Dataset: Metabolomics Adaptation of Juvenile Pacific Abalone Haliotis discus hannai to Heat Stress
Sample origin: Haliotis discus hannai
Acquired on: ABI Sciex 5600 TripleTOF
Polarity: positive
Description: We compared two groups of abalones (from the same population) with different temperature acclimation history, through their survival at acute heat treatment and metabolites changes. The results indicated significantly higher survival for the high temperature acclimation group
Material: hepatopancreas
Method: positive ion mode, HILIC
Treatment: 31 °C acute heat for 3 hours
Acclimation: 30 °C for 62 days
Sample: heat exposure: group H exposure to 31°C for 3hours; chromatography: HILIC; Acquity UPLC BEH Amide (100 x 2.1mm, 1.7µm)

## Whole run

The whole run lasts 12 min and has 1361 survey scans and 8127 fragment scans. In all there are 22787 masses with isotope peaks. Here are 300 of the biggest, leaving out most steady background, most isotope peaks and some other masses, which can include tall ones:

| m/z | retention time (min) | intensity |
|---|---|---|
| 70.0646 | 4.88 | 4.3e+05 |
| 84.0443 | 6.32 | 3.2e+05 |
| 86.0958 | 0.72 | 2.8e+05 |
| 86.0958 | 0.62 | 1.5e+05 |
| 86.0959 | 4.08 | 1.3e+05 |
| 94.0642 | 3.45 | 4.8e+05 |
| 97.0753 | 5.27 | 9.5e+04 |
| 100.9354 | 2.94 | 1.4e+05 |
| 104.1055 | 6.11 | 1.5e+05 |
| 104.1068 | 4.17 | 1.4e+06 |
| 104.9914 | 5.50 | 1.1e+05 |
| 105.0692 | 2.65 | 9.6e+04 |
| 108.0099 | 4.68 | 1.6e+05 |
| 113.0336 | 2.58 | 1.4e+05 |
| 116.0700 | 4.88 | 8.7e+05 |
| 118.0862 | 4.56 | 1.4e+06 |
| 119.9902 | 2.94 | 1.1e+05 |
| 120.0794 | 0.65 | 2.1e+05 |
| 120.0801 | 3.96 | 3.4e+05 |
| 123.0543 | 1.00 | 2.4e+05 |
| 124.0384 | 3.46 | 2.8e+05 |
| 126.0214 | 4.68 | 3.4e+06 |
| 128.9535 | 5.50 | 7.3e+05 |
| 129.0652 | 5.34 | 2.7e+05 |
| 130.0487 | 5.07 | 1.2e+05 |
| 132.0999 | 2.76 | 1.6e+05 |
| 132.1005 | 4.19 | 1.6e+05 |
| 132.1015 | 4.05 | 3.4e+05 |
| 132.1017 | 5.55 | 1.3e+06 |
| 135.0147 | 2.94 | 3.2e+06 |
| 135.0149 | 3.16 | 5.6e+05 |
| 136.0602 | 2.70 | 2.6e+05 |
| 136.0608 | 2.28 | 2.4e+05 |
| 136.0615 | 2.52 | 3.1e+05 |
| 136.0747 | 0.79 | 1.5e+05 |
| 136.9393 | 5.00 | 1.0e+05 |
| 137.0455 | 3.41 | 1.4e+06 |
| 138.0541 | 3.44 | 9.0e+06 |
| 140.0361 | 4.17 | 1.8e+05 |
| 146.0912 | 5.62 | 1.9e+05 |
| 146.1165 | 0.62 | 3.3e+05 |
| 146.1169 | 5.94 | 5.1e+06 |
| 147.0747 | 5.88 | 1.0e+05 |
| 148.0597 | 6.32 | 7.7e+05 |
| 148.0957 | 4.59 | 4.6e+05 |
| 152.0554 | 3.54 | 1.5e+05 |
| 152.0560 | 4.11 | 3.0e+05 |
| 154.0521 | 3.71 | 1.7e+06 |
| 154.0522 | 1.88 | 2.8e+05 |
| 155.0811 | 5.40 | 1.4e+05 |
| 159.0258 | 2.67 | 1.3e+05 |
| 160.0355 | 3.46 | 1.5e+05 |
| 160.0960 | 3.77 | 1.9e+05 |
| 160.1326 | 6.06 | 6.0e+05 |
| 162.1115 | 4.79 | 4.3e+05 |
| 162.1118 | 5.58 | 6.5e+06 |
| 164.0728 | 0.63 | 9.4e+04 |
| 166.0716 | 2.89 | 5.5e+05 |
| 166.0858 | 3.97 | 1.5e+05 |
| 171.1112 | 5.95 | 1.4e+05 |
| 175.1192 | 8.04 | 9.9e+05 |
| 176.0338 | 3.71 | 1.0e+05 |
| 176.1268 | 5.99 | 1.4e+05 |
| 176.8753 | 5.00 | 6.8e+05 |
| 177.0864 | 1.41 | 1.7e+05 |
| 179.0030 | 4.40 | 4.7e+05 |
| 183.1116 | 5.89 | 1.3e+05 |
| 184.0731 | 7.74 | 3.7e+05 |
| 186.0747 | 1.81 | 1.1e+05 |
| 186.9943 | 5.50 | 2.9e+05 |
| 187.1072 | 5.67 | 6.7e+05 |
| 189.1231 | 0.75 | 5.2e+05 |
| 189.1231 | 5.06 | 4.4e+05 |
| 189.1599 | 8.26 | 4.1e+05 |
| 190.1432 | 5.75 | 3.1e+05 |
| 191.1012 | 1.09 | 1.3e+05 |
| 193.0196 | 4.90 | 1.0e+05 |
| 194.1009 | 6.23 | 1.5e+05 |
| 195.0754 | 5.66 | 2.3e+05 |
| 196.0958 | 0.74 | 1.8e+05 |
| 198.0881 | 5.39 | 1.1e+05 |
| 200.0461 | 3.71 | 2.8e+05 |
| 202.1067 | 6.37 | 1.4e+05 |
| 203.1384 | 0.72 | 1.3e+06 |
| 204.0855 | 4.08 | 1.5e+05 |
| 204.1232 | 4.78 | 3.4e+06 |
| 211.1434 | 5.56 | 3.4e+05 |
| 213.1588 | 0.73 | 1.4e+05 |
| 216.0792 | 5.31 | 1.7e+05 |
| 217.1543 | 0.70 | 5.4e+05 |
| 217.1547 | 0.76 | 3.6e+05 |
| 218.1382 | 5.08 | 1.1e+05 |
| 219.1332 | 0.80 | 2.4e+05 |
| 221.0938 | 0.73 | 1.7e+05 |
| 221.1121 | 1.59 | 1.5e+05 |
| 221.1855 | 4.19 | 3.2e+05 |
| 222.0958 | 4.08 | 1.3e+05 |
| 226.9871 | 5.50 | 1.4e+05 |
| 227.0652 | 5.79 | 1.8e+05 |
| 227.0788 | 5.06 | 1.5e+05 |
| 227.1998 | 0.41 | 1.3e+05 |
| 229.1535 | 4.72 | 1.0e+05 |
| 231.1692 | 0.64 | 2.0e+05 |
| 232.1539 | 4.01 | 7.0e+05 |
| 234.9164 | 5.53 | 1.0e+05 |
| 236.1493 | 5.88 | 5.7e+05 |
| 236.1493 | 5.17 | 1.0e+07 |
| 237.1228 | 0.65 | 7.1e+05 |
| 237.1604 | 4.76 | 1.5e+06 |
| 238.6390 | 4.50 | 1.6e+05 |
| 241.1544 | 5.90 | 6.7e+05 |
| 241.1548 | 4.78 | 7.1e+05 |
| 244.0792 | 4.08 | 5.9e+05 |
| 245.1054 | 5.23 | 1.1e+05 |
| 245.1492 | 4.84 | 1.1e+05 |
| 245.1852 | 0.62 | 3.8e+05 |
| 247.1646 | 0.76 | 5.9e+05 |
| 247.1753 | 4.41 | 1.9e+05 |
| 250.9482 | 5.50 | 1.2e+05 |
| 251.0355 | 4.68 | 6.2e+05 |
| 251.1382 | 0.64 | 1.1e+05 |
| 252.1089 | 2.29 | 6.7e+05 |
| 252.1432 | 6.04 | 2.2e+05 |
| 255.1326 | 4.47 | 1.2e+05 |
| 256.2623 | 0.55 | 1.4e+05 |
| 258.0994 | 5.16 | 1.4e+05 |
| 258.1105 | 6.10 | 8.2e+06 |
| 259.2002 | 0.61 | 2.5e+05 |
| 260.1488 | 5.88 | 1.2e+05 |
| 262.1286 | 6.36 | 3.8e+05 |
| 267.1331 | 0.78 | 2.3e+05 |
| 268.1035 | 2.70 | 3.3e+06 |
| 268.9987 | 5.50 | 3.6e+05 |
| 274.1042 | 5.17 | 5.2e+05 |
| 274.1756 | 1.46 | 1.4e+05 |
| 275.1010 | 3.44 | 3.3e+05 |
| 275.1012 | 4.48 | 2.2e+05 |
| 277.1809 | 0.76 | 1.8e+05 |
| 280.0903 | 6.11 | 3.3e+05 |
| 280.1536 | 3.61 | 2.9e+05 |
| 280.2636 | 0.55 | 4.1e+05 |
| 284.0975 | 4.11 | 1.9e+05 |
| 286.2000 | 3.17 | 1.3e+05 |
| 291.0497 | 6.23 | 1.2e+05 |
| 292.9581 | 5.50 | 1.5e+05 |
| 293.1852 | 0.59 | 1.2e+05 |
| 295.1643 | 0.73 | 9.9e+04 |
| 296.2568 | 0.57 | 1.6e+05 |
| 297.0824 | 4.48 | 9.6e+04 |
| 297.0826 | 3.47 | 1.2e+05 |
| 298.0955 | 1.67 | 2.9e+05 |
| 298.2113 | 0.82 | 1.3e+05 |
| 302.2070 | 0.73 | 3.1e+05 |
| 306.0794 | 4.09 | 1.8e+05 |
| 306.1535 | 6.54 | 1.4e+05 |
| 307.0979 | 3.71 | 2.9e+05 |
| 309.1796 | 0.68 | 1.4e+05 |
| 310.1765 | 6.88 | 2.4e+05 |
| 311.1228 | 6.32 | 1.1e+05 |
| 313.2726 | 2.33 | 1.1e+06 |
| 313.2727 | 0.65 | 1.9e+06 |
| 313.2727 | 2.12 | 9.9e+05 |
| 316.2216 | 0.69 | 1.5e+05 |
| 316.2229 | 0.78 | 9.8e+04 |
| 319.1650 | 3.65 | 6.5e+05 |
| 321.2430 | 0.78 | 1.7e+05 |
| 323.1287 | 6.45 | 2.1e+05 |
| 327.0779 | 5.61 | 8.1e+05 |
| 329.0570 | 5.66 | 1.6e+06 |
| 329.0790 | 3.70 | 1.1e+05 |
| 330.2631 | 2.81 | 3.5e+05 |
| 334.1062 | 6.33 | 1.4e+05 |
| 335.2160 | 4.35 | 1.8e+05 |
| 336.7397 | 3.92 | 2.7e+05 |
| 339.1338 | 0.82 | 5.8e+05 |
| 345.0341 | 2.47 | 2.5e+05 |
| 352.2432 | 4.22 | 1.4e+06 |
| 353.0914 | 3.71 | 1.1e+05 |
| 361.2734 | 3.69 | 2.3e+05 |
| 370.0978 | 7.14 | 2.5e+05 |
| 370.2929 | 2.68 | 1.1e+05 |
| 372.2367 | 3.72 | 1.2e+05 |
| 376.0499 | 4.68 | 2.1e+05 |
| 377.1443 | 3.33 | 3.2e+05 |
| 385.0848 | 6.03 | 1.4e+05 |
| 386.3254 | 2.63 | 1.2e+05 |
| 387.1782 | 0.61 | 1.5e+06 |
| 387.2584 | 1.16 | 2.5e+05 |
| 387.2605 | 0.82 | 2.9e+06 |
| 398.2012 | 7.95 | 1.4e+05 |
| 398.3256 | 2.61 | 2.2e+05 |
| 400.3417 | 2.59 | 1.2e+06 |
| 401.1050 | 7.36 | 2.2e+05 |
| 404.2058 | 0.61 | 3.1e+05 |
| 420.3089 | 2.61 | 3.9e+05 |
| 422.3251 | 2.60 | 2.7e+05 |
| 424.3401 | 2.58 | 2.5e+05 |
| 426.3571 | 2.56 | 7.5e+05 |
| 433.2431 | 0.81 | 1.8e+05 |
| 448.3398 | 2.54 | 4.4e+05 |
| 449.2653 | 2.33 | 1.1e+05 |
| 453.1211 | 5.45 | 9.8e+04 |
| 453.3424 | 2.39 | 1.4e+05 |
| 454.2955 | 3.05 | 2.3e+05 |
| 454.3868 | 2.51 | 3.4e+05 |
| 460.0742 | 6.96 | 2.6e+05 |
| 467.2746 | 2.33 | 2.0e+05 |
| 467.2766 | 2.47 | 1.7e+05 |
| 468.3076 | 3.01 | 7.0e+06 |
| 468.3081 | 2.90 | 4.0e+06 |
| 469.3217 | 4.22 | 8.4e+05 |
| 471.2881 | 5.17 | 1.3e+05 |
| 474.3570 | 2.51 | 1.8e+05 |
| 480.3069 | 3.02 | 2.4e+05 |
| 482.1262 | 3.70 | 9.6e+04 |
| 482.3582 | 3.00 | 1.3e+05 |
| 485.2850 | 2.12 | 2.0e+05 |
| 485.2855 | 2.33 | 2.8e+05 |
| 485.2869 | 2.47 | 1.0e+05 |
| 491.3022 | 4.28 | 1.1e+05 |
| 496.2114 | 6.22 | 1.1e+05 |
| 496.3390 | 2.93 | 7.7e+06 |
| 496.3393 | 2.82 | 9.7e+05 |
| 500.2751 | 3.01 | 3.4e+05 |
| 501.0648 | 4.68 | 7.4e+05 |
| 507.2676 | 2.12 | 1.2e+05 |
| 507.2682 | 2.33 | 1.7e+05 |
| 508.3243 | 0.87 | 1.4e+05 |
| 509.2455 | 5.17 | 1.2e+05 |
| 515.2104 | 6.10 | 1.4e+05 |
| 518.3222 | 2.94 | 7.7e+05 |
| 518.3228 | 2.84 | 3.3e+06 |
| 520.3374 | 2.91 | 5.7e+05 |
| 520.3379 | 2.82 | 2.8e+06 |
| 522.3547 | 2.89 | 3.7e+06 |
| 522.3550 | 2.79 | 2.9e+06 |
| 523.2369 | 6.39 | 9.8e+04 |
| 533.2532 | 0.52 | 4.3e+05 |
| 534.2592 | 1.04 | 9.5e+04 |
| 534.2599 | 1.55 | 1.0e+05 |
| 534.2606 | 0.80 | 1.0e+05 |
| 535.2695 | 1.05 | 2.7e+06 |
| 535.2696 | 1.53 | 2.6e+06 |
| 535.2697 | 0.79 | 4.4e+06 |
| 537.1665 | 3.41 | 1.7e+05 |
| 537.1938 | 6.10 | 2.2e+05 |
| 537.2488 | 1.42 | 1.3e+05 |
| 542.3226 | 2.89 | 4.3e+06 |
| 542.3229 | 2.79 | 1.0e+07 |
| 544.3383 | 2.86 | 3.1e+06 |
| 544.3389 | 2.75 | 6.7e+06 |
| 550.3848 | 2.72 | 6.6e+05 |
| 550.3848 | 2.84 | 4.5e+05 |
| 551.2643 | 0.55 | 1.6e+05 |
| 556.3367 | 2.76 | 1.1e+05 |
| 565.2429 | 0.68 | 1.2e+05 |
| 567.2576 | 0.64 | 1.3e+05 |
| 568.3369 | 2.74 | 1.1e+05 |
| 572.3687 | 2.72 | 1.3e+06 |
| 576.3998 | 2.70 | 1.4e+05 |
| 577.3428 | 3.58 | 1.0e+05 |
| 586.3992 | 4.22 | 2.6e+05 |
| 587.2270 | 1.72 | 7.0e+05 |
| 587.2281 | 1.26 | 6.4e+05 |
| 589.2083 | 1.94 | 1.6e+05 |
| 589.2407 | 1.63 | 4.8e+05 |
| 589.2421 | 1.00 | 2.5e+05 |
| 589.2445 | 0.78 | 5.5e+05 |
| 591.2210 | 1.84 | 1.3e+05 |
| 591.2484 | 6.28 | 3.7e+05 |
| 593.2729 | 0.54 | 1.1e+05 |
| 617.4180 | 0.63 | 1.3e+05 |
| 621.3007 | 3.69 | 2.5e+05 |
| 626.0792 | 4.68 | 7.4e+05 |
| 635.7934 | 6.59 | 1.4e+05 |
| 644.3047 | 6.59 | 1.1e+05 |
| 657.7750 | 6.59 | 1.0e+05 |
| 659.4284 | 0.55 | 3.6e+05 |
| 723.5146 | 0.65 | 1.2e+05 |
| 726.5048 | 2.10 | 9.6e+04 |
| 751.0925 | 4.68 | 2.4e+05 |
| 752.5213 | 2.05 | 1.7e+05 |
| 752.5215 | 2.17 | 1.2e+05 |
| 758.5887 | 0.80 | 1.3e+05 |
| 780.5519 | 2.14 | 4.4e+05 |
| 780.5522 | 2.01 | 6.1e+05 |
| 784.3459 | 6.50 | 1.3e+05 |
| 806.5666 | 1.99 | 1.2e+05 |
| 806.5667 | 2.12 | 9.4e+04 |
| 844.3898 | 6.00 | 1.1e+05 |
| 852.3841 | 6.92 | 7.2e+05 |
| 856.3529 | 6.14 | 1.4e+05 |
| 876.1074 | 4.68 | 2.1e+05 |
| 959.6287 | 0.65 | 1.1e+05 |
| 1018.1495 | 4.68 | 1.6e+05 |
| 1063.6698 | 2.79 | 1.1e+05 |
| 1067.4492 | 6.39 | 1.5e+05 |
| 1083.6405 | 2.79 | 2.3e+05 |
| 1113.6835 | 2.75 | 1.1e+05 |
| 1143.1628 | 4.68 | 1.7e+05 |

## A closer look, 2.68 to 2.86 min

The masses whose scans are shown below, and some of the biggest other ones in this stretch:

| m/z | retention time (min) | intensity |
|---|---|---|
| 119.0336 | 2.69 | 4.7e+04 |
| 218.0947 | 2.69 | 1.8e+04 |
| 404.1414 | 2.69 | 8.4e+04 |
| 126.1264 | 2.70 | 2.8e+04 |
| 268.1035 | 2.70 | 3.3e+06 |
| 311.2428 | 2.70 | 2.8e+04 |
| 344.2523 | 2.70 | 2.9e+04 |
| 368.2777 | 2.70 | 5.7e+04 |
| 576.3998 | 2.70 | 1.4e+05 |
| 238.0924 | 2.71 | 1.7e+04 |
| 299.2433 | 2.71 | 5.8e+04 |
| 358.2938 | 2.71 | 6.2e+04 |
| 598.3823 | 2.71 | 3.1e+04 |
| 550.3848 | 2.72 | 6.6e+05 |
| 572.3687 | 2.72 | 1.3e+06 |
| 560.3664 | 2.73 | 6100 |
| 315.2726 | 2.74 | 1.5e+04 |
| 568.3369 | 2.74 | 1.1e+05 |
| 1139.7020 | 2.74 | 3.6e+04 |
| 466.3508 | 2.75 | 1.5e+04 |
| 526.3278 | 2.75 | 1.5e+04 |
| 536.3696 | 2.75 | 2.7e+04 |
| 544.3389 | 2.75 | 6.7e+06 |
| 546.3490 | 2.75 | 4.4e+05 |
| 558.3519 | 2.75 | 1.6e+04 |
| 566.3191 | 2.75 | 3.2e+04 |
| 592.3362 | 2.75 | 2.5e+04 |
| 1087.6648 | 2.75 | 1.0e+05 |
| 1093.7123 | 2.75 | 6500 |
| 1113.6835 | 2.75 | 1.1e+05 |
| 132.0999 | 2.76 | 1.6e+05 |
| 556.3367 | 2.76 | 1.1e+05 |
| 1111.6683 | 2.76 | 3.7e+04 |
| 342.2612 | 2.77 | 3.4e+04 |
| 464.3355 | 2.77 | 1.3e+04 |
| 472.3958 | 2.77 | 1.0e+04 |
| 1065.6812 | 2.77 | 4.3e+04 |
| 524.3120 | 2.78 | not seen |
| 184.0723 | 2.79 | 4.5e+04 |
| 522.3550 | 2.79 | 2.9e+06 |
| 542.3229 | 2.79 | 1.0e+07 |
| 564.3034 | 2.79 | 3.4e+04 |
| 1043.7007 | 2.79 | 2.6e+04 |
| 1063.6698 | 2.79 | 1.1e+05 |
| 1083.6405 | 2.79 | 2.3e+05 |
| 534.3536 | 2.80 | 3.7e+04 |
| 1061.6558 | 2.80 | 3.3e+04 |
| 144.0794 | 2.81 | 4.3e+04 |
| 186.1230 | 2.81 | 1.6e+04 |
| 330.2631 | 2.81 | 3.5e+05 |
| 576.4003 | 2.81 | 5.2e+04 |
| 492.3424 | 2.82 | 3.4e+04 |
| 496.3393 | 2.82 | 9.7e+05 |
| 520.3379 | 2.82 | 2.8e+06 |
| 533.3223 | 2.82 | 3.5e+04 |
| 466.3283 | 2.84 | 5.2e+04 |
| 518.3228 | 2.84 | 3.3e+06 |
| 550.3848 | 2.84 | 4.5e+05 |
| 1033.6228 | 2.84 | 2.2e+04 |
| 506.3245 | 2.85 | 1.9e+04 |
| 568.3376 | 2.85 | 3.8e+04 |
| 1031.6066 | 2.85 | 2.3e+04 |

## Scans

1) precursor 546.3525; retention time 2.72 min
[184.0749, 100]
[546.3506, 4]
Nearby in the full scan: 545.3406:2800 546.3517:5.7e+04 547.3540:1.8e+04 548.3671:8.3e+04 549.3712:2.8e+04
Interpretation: Ion formula C28H53NO7P+; adduct and structure open. (p = 0.97). Class: Glycerophospholipids. This scan alone may not settle the call.
Annotated peaks:
184.0749 = C5H15NO4P+

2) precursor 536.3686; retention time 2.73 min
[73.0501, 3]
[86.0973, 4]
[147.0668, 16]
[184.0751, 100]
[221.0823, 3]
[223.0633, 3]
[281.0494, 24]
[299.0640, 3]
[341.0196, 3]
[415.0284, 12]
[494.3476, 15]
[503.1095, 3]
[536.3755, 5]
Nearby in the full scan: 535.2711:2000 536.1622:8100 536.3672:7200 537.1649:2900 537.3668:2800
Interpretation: Tentative composition C27H55NO7P+. (p = 0.69) The spectrum may be mixed.
Annotated peaks:
86.0973 = C5H12N+
147.0668 = C6H11O4+
184.0751 = C5H15NO4P+
536.3755 = C27H55NO7P+ (precursor)

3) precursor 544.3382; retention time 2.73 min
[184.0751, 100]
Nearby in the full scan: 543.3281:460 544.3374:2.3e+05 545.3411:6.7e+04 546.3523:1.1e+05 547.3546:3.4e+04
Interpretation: Ion formula C26H52NNaO7P+; adduct and structure open. (p = 0.94) Class: Glycerophospholipids. This ion alone may not settle the call.

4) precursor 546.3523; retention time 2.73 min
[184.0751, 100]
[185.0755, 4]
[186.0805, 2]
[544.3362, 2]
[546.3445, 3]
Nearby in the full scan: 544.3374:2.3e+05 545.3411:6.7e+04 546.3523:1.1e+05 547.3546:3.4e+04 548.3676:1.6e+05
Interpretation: Ion formula C28H53NO7P+; adduct and structure open. (p = 0.99). Class: Glycerophospholipids.
Annotated peaks:
184.0751 = C5H15NO4P+

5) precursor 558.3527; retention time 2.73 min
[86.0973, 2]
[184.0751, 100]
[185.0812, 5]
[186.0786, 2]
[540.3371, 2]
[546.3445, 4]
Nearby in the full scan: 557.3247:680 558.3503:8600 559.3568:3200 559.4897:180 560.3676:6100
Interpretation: Ion formula C27H54NNaO7P+; adduct and structure open. (p = 0.98) Class: Glycerophospholipids. This ion alone may not settle the call.

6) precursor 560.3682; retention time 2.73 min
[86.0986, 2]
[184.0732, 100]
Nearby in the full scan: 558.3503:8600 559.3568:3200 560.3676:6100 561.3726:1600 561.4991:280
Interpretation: A weak lead: LPC 21:3, C29H54NO7P, [M+H]+. (p = 0.58).
Annotated peaks:
184.0732 = C5H15NO4P+

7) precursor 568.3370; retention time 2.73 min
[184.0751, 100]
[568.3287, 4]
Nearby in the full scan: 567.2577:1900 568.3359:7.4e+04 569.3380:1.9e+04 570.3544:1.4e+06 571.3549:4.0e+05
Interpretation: Ion formula C28H52NNaO7P+; adduct and structure open. (p = 0.97) Class: Glycerophospholipids. This ion alone may not settle the call.

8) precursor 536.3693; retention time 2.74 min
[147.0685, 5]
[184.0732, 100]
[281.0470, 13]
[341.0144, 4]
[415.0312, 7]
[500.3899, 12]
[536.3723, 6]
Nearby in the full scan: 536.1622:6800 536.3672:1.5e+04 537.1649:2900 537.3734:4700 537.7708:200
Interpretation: C27H55NO7P+; most likely C27H54NO7P as [M+H]+. No structure assigned. (p = 0.93). Class: Glycerophospholipids.
Annotated peaks:
184.0732 = C5H15NO4P+
536.3723 = C27H55NO7P+ (precursor)

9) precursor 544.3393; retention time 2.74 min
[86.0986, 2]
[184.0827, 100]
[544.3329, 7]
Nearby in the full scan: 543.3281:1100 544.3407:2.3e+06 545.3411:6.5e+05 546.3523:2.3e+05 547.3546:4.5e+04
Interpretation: Ion formula C26H52NNaO7P+; adduct and structure open. This ion alone may not settle the call.

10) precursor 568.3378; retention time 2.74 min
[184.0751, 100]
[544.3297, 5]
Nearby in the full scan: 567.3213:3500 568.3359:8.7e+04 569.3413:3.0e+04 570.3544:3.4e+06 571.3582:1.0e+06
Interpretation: Ion formula C28H52NNaO7P+; adduct and structure open. (p = 0.97) Class: Glycerophospholipids. This ion alone may not settle the call.

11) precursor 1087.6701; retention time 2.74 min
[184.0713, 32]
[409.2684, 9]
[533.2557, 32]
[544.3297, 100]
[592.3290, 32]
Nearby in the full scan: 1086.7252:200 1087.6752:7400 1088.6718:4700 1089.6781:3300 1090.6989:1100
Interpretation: Tentative composition C56H101N2O14P2+. This ion alone may not settle the call.

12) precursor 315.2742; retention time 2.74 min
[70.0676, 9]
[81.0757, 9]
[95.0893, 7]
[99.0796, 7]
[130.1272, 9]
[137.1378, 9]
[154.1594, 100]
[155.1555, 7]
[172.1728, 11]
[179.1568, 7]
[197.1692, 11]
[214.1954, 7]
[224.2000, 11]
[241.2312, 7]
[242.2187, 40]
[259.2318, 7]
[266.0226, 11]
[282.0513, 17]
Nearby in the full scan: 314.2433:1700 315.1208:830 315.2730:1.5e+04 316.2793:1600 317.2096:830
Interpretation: Low-mass fragments fit 155.1555 C9H19N2+, 154.1594 C10H20N+. Formula: undetermined. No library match.

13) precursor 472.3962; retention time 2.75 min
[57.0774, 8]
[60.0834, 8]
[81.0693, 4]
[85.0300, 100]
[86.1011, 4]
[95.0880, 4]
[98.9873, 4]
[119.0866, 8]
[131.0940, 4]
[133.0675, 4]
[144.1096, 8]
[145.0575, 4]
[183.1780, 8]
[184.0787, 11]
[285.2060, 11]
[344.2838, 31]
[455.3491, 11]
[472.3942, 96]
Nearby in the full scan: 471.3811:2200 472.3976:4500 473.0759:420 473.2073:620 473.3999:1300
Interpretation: Ranked ion formulas (unconfirmed): C27H54NO5+, score 0.94. If right, neutral C27H53NO5, [M+H]+. Assuming C27H54NO5+: peaks explained: 344.2838 C19H38NO4+, 285.2060 C16H29O4+, 119.0866 C9H11+, 85.0300 C4H5O2+. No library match.

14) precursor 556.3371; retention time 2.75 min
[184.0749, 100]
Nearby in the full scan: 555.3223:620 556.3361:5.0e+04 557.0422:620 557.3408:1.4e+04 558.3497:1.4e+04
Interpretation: Ion formula C27H52NNaO7P+; adduct and structure open. (p = 0.96) Class: Glycerophospholipids. This ion alone may not settle the call.

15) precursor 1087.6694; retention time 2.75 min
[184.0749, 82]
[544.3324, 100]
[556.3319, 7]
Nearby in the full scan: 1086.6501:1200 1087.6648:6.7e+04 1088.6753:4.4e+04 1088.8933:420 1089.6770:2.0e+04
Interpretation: Tentative composition C56H101N2O14P2+. This ion alone may not settle the call.

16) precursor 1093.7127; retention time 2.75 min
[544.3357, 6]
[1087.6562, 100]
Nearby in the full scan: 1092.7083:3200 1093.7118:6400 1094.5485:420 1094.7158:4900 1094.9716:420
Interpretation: Ion formula C54H108N2NaO14P2+; adduct and structure open. This ion alone may not settle the call. Some main peaks are unassigned, so the spectrum may be mixed.

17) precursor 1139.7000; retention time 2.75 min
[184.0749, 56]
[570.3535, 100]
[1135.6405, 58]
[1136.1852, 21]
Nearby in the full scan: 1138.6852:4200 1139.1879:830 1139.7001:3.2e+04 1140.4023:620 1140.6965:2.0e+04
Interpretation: Ion formula C60H105N2O14P2+; adduct and structure open. This ion alone may not settle the call.

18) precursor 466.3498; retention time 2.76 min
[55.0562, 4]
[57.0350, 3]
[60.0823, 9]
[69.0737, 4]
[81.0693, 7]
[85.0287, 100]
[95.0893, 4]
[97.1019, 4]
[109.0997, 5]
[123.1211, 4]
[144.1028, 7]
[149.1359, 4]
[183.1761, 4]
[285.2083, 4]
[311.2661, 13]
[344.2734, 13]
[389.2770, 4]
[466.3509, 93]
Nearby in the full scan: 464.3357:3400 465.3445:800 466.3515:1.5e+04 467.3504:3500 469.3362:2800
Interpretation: Lipid: CAR 20:3;O (C27H47NO5, [M+H]+).
Annotated peaks:
60.0823 = C3H10N+
81.0693 = C6H9+
85.0287 = C4H5O2+
144.1028 = C7H14NO2+

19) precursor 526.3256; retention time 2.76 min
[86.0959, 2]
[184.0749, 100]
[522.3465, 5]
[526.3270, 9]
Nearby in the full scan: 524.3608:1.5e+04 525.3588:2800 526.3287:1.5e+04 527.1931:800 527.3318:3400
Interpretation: Tentative composition C28H49NO6P+. This ion alone may not settle the call. (p = 0.86).
Annotated peaks:
184.0749 = C5H15NO4P+

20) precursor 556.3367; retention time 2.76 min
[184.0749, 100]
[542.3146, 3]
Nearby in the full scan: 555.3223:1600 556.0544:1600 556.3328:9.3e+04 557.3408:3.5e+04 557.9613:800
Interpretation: Ion formula C27H52NNaO7P+; adduct and structure open. (p = 0.96) Class: Glycerophospholipids. This ion alone may not settle the call.

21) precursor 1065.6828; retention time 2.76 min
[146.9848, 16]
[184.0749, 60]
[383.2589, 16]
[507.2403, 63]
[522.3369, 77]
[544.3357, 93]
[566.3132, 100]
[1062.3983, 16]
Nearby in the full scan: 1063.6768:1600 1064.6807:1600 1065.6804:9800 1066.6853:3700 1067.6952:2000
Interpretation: Ion formula C52H104N2NaO14P2+; adduct and structure open. This ion alone may not settle the call.

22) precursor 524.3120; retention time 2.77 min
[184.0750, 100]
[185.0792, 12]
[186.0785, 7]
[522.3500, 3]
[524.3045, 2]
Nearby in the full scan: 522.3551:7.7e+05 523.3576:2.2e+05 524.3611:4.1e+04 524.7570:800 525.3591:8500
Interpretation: Tentative composition C28H47NO6P+. (p = 0.70).
Annotated peaks:
184.0750 = C5H15NO4P+

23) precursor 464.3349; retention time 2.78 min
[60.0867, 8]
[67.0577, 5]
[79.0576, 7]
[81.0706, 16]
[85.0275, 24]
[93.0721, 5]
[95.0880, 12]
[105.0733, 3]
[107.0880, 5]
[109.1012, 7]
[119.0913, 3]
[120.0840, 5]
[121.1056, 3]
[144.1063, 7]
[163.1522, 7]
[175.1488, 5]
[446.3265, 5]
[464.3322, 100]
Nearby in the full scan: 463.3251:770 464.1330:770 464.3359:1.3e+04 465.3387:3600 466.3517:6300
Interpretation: Low-mass fragments fit 107.0880 C8H11+, 93.0721 C7H9+, 81.0706 C6H9+. Formula: undetermined. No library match.

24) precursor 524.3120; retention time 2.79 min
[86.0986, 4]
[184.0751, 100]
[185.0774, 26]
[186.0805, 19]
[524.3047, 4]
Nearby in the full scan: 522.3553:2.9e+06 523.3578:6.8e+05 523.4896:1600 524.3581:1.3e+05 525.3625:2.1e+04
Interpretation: Tentative composition C28H47NO6P+. (p = 0.70).
Annotated peaks:
184.0751 = C5H15NO4P+

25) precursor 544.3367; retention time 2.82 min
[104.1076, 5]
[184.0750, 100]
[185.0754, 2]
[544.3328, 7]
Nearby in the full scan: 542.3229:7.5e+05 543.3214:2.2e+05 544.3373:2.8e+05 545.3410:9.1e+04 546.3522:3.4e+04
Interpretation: Ion formula C26H52NNaO7P+; adduct and structure open. (p = 0.98). Class: Glycerophospholipids. This ion alone may not settle the call.
Annotated peaks:
104.1076 = C5H14NO+

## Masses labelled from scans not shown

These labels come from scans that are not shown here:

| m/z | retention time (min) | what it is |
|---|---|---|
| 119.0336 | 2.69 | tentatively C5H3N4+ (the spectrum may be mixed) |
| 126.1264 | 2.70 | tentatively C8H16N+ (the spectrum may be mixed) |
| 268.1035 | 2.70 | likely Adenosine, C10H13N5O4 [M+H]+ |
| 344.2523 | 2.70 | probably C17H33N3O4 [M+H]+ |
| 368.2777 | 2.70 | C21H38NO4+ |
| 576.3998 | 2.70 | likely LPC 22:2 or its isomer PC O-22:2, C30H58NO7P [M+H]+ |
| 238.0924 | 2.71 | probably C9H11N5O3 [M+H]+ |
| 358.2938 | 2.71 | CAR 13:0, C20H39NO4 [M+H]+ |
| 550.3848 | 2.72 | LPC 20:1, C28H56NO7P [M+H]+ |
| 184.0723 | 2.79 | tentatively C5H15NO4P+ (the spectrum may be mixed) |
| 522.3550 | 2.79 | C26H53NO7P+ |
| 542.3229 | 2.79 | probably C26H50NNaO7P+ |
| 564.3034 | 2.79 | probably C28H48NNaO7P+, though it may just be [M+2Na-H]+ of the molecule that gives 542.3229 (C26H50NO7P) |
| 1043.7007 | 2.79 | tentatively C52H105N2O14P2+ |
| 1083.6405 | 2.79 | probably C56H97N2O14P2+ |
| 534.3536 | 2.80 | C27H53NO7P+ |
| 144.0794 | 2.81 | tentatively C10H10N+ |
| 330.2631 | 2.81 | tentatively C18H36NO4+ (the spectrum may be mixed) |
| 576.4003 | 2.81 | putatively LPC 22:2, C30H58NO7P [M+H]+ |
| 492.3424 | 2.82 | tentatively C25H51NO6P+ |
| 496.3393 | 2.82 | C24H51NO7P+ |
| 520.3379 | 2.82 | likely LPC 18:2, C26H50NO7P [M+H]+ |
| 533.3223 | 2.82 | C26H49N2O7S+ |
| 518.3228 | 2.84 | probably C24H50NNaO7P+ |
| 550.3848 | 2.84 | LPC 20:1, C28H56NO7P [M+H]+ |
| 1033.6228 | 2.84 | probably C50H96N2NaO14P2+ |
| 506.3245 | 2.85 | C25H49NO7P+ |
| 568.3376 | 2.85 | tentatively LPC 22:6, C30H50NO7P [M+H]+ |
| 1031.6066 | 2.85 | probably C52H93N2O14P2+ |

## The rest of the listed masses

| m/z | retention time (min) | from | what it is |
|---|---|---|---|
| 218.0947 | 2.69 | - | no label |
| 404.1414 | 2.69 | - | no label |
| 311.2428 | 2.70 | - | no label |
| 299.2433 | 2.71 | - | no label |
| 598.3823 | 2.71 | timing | probably [M+Na]+ of the molecule that gives 576.3998 (likely LPC 22:2 or its isomer PC O-22:2) |
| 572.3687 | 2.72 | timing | probably [M+Na]+ of the molecule that gives 550.3848 (LPC 20:1) |
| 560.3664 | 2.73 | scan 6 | tentatively LPC 21:3, C29H54NO7P [M+H]+ |
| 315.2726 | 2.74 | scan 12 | no label |
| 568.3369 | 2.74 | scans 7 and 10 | probably C28H52NNaO7P+ |
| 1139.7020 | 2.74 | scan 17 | probably C60H105N2O14P2+ |
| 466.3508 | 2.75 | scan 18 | CAR 20:3;O, C27H47NO5 [M+H]+ |
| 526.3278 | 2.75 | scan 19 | tentatively C28H49NO6P+ |
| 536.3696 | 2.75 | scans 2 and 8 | probably C27H54NO7P [M+H]+ |
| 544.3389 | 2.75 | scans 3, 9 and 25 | probably C26H52NNaO7P+ |
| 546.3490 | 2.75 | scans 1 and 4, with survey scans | probably an isotope peak of 544.3389, and not the ion that its scan alone suggests |
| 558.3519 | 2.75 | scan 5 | probably C27H54NNaO7P+ |
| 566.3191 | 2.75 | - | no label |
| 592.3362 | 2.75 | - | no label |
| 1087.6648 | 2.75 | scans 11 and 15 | tentatively C56H101N2O14P2+ |
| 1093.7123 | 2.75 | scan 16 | probably C54H108N2NaO14P2+ (the spectrum may be mixed) |
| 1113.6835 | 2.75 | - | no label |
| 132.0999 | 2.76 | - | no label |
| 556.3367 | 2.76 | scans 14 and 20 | probably C27H52NNaO7P+ |
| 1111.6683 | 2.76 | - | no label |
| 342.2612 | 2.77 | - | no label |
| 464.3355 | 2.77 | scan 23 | no label |
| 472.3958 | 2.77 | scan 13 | no label |
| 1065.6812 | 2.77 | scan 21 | probably C52H104N2NaO14P2+ |
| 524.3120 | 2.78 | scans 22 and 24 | tentatively C28H47NO6P+ (not in the survey scan, so doubtful) |
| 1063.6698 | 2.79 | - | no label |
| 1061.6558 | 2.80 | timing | probably [2M+Na]+ of the molecule that gives 520.3379 (likely LPC 18:2) |
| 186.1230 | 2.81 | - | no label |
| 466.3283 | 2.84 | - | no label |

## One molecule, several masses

- At 2.70 min, 2 masses probably come from one molecule, likely LPC 22:2 or its isomer PC O-22:2 (C30H58NO7P): 576.3998 [M+H]+ and 598.3823 [M+Na]+.
- At 2.72 min, 2 masses probably come from one molecule, LPC 20:1 (C28H56NO7P): 550.3848 [M+H]+ and 572.3687 [M+Na]+.
- At 2.82 min, 2 masses probably come from one molecule, likely LPC 18:2 (C26H50NO7P): 520.3379 [M+H]+ and 1061.6558 [2M+Na]+.